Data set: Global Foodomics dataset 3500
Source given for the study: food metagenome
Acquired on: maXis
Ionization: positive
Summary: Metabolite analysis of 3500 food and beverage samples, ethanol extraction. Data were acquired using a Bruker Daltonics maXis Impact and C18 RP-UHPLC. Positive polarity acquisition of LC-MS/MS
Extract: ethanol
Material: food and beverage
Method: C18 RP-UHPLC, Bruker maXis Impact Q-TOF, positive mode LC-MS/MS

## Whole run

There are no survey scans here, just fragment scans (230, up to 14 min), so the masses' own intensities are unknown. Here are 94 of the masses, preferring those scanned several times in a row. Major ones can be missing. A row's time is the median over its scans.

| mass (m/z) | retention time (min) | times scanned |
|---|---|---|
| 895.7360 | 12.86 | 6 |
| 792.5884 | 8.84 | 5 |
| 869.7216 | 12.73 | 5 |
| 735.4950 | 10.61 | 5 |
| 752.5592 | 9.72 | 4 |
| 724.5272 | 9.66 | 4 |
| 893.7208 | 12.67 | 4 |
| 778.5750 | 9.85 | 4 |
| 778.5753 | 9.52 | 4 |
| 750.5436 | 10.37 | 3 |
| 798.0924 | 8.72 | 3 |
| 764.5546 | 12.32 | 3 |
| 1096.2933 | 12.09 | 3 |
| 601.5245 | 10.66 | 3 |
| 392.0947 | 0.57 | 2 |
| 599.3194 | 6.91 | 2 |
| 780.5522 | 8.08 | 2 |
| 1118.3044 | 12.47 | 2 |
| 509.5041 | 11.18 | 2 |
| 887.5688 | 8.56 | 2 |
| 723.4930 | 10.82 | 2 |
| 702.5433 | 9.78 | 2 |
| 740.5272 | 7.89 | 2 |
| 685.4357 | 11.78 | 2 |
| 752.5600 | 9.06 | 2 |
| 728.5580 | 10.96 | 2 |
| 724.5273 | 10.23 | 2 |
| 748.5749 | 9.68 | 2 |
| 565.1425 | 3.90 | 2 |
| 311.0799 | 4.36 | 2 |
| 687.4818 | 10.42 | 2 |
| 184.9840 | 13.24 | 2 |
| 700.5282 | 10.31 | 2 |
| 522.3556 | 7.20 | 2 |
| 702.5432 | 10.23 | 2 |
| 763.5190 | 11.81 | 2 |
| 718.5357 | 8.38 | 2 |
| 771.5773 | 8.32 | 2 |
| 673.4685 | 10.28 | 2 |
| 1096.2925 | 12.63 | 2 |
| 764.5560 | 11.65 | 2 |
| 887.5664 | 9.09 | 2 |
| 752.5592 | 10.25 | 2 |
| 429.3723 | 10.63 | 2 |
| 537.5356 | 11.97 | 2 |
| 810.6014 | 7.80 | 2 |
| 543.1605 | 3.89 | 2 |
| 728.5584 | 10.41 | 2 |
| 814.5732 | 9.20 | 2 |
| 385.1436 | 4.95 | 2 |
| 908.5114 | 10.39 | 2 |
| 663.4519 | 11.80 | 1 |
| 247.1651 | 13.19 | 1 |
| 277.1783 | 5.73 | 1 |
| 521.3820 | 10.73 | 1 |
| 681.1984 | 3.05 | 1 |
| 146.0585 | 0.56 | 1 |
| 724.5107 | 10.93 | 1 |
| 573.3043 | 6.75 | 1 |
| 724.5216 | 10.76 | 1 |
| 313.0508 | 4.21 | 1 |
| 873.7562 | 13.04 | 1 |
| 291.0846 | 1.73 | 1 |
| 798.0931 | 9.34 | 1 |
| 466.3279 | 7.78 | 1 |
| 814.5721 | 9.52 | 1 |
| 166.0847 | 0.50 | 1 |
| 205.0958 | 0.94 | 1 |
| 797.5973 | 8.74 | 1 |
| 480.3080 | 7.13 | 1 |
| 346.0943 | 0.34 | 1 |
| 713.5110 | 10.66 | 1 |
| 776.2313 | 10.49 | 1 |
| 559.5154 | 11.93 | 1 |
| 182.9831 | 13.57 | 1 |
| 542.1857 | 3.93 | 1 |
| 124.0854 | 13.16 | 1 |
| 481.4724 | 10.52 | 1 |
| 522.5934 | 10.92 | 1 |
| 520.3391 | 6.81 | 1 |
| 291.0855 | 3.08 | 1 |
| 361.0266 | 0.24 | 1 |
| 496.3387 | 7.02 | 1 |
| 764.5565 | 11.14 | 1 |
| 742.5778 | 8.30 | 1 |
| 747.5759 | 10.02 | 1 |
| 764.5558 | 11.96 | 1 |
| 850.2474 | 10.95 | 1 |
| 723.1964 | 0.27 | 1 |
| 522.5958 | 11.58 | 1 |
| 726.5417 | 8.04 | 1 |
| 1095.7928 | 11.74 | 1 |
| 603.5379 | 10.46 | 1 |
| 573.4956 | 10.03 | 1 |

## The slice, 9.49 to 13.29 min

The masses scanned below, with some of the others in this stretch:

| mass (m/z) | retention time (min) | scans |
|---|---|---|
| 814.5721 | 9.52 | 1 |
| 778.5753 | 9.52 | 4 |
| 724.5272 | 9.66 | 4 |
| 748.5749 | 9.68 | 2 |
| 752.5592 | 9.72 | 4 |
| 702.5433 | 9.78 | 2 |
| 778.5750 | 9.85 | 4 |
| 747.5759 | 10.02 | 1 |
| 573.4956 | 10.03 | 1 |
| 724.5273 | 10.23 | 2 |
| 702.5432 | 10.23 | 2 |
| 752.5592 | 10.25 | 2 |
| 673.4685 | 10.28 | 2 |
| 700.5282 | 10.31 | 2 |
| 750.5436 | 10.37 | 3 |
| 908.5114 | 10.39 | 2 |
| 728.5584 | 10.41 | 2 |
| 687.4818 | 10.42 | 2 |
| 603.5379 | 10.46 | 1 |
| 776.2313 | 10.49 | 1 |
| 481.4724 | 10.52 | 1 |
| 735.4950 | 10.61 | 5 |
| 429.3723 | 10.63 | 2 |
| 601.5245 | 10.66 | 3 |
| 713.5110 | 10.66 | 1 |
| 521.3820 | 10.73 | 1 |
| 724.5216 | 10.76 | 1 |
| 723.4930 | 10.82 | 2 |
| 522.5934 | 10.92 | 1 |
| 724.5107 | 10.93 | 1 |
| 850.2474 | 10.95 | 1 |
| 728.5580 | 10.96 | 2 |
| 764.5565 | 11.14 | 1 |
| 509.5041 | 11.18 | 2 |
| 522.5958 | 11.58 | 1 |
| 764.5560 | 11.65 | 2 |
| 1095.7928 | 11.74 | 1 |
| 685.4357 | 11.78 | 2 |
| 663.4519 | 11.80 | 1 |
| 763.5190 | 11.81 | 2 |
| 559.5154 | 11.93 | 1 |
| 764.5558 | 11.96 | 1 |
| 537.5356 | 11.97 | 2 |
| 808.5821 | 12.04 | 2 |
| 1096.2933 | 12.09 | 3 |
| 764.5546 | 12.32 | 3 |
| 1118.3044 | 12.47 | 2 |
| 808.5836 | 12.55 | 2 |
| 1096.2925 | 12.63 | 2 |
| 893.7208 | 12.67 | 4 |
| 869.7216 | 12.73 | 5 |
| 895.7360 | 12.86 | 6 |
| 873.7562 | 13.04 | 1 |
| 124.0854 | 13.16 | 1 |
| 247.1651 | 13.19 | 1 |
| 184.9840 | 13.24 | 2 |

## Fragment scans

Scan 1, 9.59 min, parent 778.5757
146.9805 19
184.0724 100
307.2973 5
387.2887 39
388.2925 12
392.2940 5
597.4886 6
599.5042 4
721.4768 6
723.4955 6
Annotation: Tentative composition C45H81NO7P+.
Peak assignments: 307.2973 C21H39O+

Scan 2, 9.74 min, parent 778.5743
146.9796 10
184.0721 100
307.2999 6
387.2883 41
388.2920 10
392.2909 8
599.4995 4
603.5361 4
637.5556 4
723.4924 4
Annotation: Tentative composition C45H81NO7P+.
Peak assignments: 599.4995 C39H67O4+ loss of C6H14NO3P

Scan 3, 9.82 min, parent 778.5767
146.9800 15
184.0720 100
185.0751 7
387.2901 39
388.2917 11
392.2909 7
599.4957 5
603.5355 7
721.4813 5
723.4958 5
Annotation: Tentative composition C45H81NO7P+.
Peak assignments: 599.4957 C39H67O4+ loss of C6H14NO3P

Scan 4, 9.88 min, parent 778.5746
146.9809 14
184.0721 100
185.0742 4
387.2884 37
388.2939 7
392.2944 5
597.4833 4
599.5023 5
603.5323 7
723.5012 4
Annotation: Tentative composition C45H81NO7P+.
Peak assignments: 599.5023 C39H67O4+ loss of C6H14NO3P; 603.5323 C39H71O4+ loss of C6H10NO3P

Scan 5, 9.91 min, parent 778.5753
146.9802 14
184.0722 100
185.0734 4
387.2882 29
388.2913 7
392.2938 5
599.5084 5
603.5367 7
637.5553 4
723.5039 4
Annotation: Tentative composition C45H81NO7P+.
Peak assignments: 387.2882 C25H39O3+; 637.5553 C43H73O3+ loss of C2H8NO4P

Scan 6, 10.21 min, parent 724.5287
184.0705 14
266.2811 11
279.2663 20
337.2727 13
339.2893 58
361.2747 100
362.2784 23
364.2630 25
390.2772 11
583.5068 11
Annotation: Tentative composition C39H76NNaO7P+. Another ion of the same compound would help confirm this.
Peak assignments: 266.2811 C18H36N+; 279.2663 C19H35O+; 337.2727 C21H37O3+; 390.2772 C27H36NO+

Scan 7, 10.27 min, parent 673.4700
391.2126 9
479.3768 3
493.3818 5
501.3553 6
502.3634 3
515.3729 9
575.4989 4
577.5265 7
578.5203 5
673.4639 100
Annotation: Tentative composition C37H68O8P+. What was isolated is the M+2 isotope of that ion.

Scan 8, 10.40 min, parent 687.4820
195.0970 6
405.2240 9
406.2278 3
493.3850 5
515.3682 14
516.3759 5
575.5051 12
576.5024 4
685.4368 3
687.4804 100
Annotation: Tentative composition C39H68NaO8+.
Peak assignments: 195.0970 C9H16NaO3+; 687.4804 C39H68NaO8+ precursor

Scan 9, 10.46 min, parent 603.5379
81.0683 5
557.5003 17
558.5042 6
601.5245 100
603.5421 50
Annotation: Likely inorganic or metal-containing ion.

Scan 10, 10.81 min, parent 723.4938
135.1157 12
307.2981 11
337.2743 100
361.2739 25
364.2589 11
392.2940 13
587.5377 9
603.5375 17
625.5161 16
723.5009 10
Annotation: The ion is C41H72O8P+.

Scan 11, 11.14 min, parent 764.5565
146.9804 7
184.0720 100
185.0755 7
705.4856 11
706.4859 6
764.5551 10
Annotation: Tentative composition C42H80NNaO7P+.
Peak assignments: 146.9804 C2H5NaO4P+; 764.5551 C42H80NNaO7P+ precursor

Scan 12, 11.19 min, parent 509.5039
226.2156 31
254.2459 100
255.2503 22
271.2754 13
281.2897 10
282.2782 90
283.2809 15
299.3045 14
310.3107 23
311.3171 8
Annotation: Tentatively N-[2-(tetradecanoylamino)ethyl]hexadecanamide, CCCCCCCCCCCCCCCC(=O)NCCNC(=O)CCCCCCCCCCCCC or a related isomer (C32H64N2O2, [M+H]+). Class: Fatty Acyls.
Peak assignments: 226.2156 C14H28NO+; 254.2459 C16H32NO+; 282.2782 C18H36NO+; 299.3045 C18H39N2O+

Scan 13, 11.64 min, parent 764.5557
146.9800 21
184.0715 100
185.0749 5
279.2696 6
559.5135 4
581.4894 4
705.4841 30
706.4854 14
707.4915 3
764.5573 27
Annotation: Tentative composition C42H80NNaO7P+.
Peak assignments: 146.9800 C2H5NaO4P+; 764.5573 C42H80NNaO7P+ precursor

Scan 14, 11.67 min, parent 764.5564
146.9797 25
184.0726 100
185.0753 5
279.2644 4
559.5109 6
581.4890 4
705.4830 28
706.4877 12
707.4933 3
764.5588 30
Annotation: Tentative composition C42H80NNaO7P+.
Peak assignments: 146.9797 C2H5NaO4P+; 705.4830 C39H71NaO7P+ loss of C3H9N; 764.5588 C42H80NNaO7P+ precursor

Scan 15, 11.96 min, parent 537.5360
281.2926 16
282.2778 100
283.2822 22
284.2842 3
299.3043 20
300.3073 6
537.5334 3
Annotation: Tentatively N-[2-(hexadecanoylamino)ethyl]hexadecanamide, CCCCCCCCCCCCCCCC(=O)NCCNC(=O)CCCCCCCCCCCCCCC or a related isomer (C34H68N2O2, [M+H]+).
Peak assignments: 281.2926 C18H37N2+; 282.2778 C18H36NO+; 299.3043 C18H39N2O+; 537.5334 C34H69N2O2+ precursor

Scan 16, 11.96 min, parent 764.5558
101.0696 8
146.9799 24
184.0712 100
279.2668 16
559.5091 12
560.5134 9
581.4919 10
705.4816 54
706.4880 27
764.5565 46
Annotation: Tentative composition C42H80NNaO7P+.
Peak assignments: 146.9799 C2H5NaO4P+; 279.2668 C19H35O+; 581.4919 C39H65O3+; 705.4816 C39H71NaO7P+ loss of C3H9N; 764.5565 C42H80NNaO7P+ precursor

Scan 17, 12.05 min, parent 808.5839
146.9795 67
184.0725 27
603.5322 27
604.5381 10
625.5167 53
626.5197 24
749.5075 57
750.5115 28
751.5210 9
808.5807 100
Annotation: Ion C44H84NNaO8P+, likely [M+Na]+ of C44H84NO8P; structure open. Class: Glycerophospholipids.
Peak assignments: 146.9795 C2H5NaO4P+; 749.5075 C41H75NaO8P+ loss of C3H9N; 751.5210 C41H77NaO8P+ loss of C3H7N; 808.5807 C44H84NNaO8P+ precursor

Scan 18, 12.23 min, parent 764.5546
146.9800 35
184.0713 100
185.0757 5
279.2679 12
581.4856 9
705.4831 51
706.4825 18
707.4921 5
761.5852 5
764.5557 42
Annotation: Tentative composition C42H80NNaO7P+.
Peak assignments: 146.9800 C2H5NaO4P+; 279.2679 C19H35O+; 705.4831 C39H71NaO7P+ loss of C3H9N; 707.4921 C39H73NaO7P+ loss of C3H7N; 764.5557 C42H80NNaO7P+ precursor

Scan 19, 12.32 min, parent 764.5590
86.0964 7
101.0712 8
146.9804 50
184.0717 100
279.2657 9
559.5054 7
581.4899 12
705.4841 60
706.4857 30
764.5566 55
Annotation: Tentative composition C42H80NNaO7P+.
Peak assignments: 86.0964 C5H12N+; 146.9804 C2H5NaO4P+; 764.5566 C42H80NNaO7P+ precursor

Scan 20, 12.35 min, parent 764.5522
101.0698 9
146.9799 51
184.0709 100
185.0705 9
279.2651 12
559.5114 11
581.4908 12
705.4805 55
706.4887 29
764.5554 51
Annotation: Tentative composition C42H80NNaO7P+.
Peak assignments: 146.9799 C2H5NaO4P+; 581.4908 C39H65O3+; 705.4805 C39H71NaO7P+ loss of C3H9N; 764.5554 C42H80NNaO7P+ precursor

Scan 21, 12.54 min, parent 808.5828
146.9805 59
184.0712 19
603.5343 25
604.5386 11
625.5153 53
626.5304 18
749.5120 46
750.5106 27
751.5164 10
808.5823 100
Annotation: The ion is C44H84NNaO8P+.
Peak assignments: 146.9805 C2H5NaO4P+; 603.5343 C39H71O4+; 808.5823 C44H84NNaO8P+ precursor

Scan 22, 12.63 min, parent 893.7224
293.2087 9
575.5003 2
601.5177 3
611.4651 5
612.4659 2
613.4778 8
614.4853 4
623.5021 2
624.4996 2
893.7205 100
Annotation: Tentative composition C55H98NaO7+.
Peak assignments: 601.5177 C39H69O4+; 611.4651 C39H63O5+; 623.5021 C41H67O4+; 893.7205 C55H98NaO7+ precursor

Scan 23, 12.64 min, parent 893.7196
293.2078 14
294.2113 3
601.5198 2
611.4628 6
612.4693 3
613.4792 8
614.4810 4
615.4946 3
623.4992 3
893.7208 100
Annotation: Tentative composition C55H98NaO7+.

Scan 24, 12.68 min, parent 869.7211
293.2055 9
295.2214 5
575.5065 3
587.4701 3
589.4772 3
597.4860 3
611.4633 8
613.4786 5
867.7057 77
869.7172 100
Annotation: Tentative composition C53H98NaO7+.

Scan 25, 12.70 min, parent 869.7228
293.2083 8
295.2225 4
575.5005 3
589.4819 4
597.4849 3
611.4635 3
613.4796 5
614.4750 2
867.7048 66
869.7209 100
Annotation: Tentative composition C53H98NaO7+.

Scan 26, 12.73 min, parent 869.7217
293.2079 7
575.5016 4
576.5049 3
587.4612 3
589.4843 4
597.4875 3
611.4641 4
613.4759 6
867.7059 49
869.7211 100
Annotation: Tentative composition C53H98NaO7+.

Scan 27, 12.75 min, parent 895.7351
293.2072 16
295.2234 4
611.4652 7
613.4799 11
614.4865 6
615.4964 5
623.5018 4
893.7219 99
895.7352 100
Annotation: The ion is C55H100NaO7+.

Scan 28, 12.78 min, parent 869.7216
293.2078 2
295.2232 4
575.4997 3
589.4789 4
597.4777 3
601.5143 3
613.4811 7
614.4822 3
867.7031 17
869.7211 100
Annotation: Tentative composition C53H98NaO7+.

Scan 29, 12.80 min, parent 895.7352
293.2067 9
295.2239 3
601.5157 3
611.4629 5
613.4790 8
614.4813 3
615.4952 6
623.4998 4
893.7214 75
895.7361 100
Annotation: The ion is C55H100NaO7+.

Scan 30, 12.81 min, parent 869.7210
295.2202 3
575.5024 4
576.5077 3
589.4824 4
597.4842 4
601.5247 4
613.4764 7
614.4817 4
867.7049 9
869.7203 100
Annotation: Tentative composition C55H97O7+.
Peak assignments: 575.5024 C37H67O4+; 589.4824 C37H65O5+; 597.4842 C39H65O4+; 613.4764 C39H65O5+; 869.7203 C55H97O7+ precursor

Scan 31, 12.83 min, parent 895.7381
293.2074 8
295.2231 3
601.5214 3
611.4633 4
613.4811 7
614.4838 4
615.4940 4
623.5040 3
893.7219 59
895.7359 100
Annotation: The ion is C55H100NaO7+.

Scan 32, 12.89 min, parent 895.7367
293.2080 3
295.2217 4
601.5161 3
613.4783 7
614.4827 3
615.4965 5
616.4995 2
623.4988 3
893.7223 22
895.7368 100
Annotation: The ion is C55H100NaO7+. Class: Glycerolipids.
Peak assignments: 615.4965 C39H67O5+; 623.4988 C39H68NaO4+; 895.7368 C55H100NaO7+ precursor

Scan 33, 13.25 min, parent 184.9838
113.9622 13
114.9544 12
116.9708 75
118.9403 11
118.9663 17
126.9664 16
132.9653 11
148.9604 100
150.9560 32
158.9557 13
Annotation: Likely inorganic or metal-containing ion.

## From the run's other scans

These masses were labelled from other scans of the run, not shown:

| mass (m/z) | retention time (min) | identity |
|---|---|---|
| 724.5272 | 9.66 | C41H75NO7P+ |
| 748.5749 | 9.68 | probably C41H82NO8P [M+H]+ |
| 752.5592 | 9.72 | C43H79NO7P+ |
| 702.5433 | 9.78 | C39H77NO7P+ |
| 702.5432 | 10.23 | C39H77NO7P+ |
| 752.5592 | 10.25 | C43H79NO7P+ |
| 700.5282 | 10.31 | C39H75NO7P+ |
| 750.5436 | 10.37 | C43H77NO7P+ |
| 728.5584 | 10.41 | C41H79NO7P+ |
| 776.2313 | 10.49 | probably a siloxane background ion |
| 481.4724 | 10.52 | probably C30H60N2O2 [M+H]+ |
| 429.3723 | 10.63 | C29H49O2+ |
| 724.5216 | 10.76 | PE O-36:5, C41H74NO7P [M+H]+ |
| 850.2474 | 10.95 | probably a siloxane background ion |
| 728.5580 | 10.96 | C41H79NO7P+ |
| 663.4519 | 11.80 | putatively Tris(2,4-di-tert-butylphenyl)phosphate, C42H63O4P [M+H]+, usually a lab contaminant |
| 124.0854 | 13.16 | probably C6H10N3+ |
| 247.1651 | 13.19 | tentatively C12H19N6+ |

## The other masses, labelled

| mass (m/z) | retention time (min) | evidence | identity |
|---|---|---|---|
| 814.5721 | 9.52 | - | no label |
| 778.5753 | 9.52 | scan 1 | tentatively C45H81NO7P+ |
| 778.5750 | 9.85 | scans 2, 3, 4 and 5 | tentatively C45H81NO7P+ |
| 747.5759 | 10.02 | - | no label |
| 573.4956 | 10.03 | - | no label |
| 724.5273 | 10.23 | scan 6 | tentatively C39H76NNaO7P+ |
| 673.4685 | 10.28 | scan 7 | perhaps an isotope peak of C37H68O8P+ |
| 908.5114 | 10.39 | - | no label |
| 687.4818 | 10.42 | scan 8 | tentatively C39H68NaO8+ |
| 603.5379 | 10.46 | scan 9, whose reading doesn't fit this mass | no label |
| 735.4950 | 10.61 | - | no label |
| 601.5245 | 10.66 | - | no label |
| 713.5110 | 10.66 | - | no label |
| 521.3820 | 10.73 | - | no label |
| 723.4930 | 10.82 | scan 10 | probably C41H72O8P+ |
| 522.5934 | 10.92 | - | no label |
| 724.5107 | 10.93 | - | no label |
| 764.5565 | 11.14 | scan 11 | tentatively C42H80NNaO7P+ |
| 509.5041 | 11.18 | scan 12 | tentatively N-[2-(tetradecanoylamino)ethyl]hexadecanamide or an isomer, C32H64N2O2 [M+H]+, usually a lab contaminant |
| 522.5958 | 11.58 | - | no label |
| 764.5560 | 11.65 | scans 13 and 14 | tentatively C42H80NNaO7P+ |
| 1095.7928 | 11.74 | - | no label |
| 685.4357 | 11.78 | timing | probably [M+Na]+ of the molecule that gives 663.4519 (putatively Tris(2,4-di-tert-butylphenyl)phosphate), usually a lab contaminant |
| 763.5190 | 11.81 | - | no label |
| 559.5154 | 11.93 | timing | probably [M+Na]+ of the molecule that gives 537.5356 (tentatively N-[2-(hexadecanoylamino)ethyl]hexadecanamide or an isomer), usually a lab contaminant |
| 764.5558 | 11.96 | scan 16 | tentatively C42H80NNaO7P+ |
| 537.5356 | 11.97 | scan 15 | tentatively N-[2-(hexadecanoylamino)ethyl]hexadecanamide or an isomer, C34H68N2O2 [M+H]+, usually a lab contaminant |
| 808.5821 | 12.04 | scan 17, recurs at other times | probably C44H84NO8P [M+Na]+ (perhaps background, or a peak's tail) |
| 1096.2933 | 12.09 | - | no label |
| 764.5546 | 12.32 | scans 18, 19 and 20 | tentatively C42H80NNaO7P+ |
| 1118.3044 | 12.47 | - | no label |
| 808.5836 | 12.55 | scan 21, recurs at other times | C44H84NNaO8P+ (perhaps background, or a peak's tail) |
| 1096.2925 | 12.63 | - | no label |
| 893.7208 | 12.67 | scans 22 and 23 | tentatively C55H98NaO7+ |
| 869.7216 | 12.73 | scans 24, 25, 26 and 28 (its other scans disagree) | tentatively C53H98NaO7+ |
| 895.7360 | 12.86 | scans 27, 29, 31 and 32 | probably C55H100NaO7+ |
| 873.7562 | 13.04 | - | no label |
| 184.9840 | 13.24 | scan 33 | probably an inorganic or metal-containing ion |

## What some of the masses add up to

- At 11.80 min, 2 masses probably come from one molecule, putatively Tris(2,4-di-tert-butylphenyl)phosphate (C42H63O4P), usually a lab contaminant: 663.4519 [M+H]+ and 685.4357 [M+Na]+.
- At 11.97 min, 2 masses probably come from one molecule, tentatively N-[2-(hexadecanoylamino)ethyl]hexadecanamide or an isomer (C34H68N2O2), usually a lab contaminant: 537.5356 [M+H]+ and 559.5154 [M+Na]+.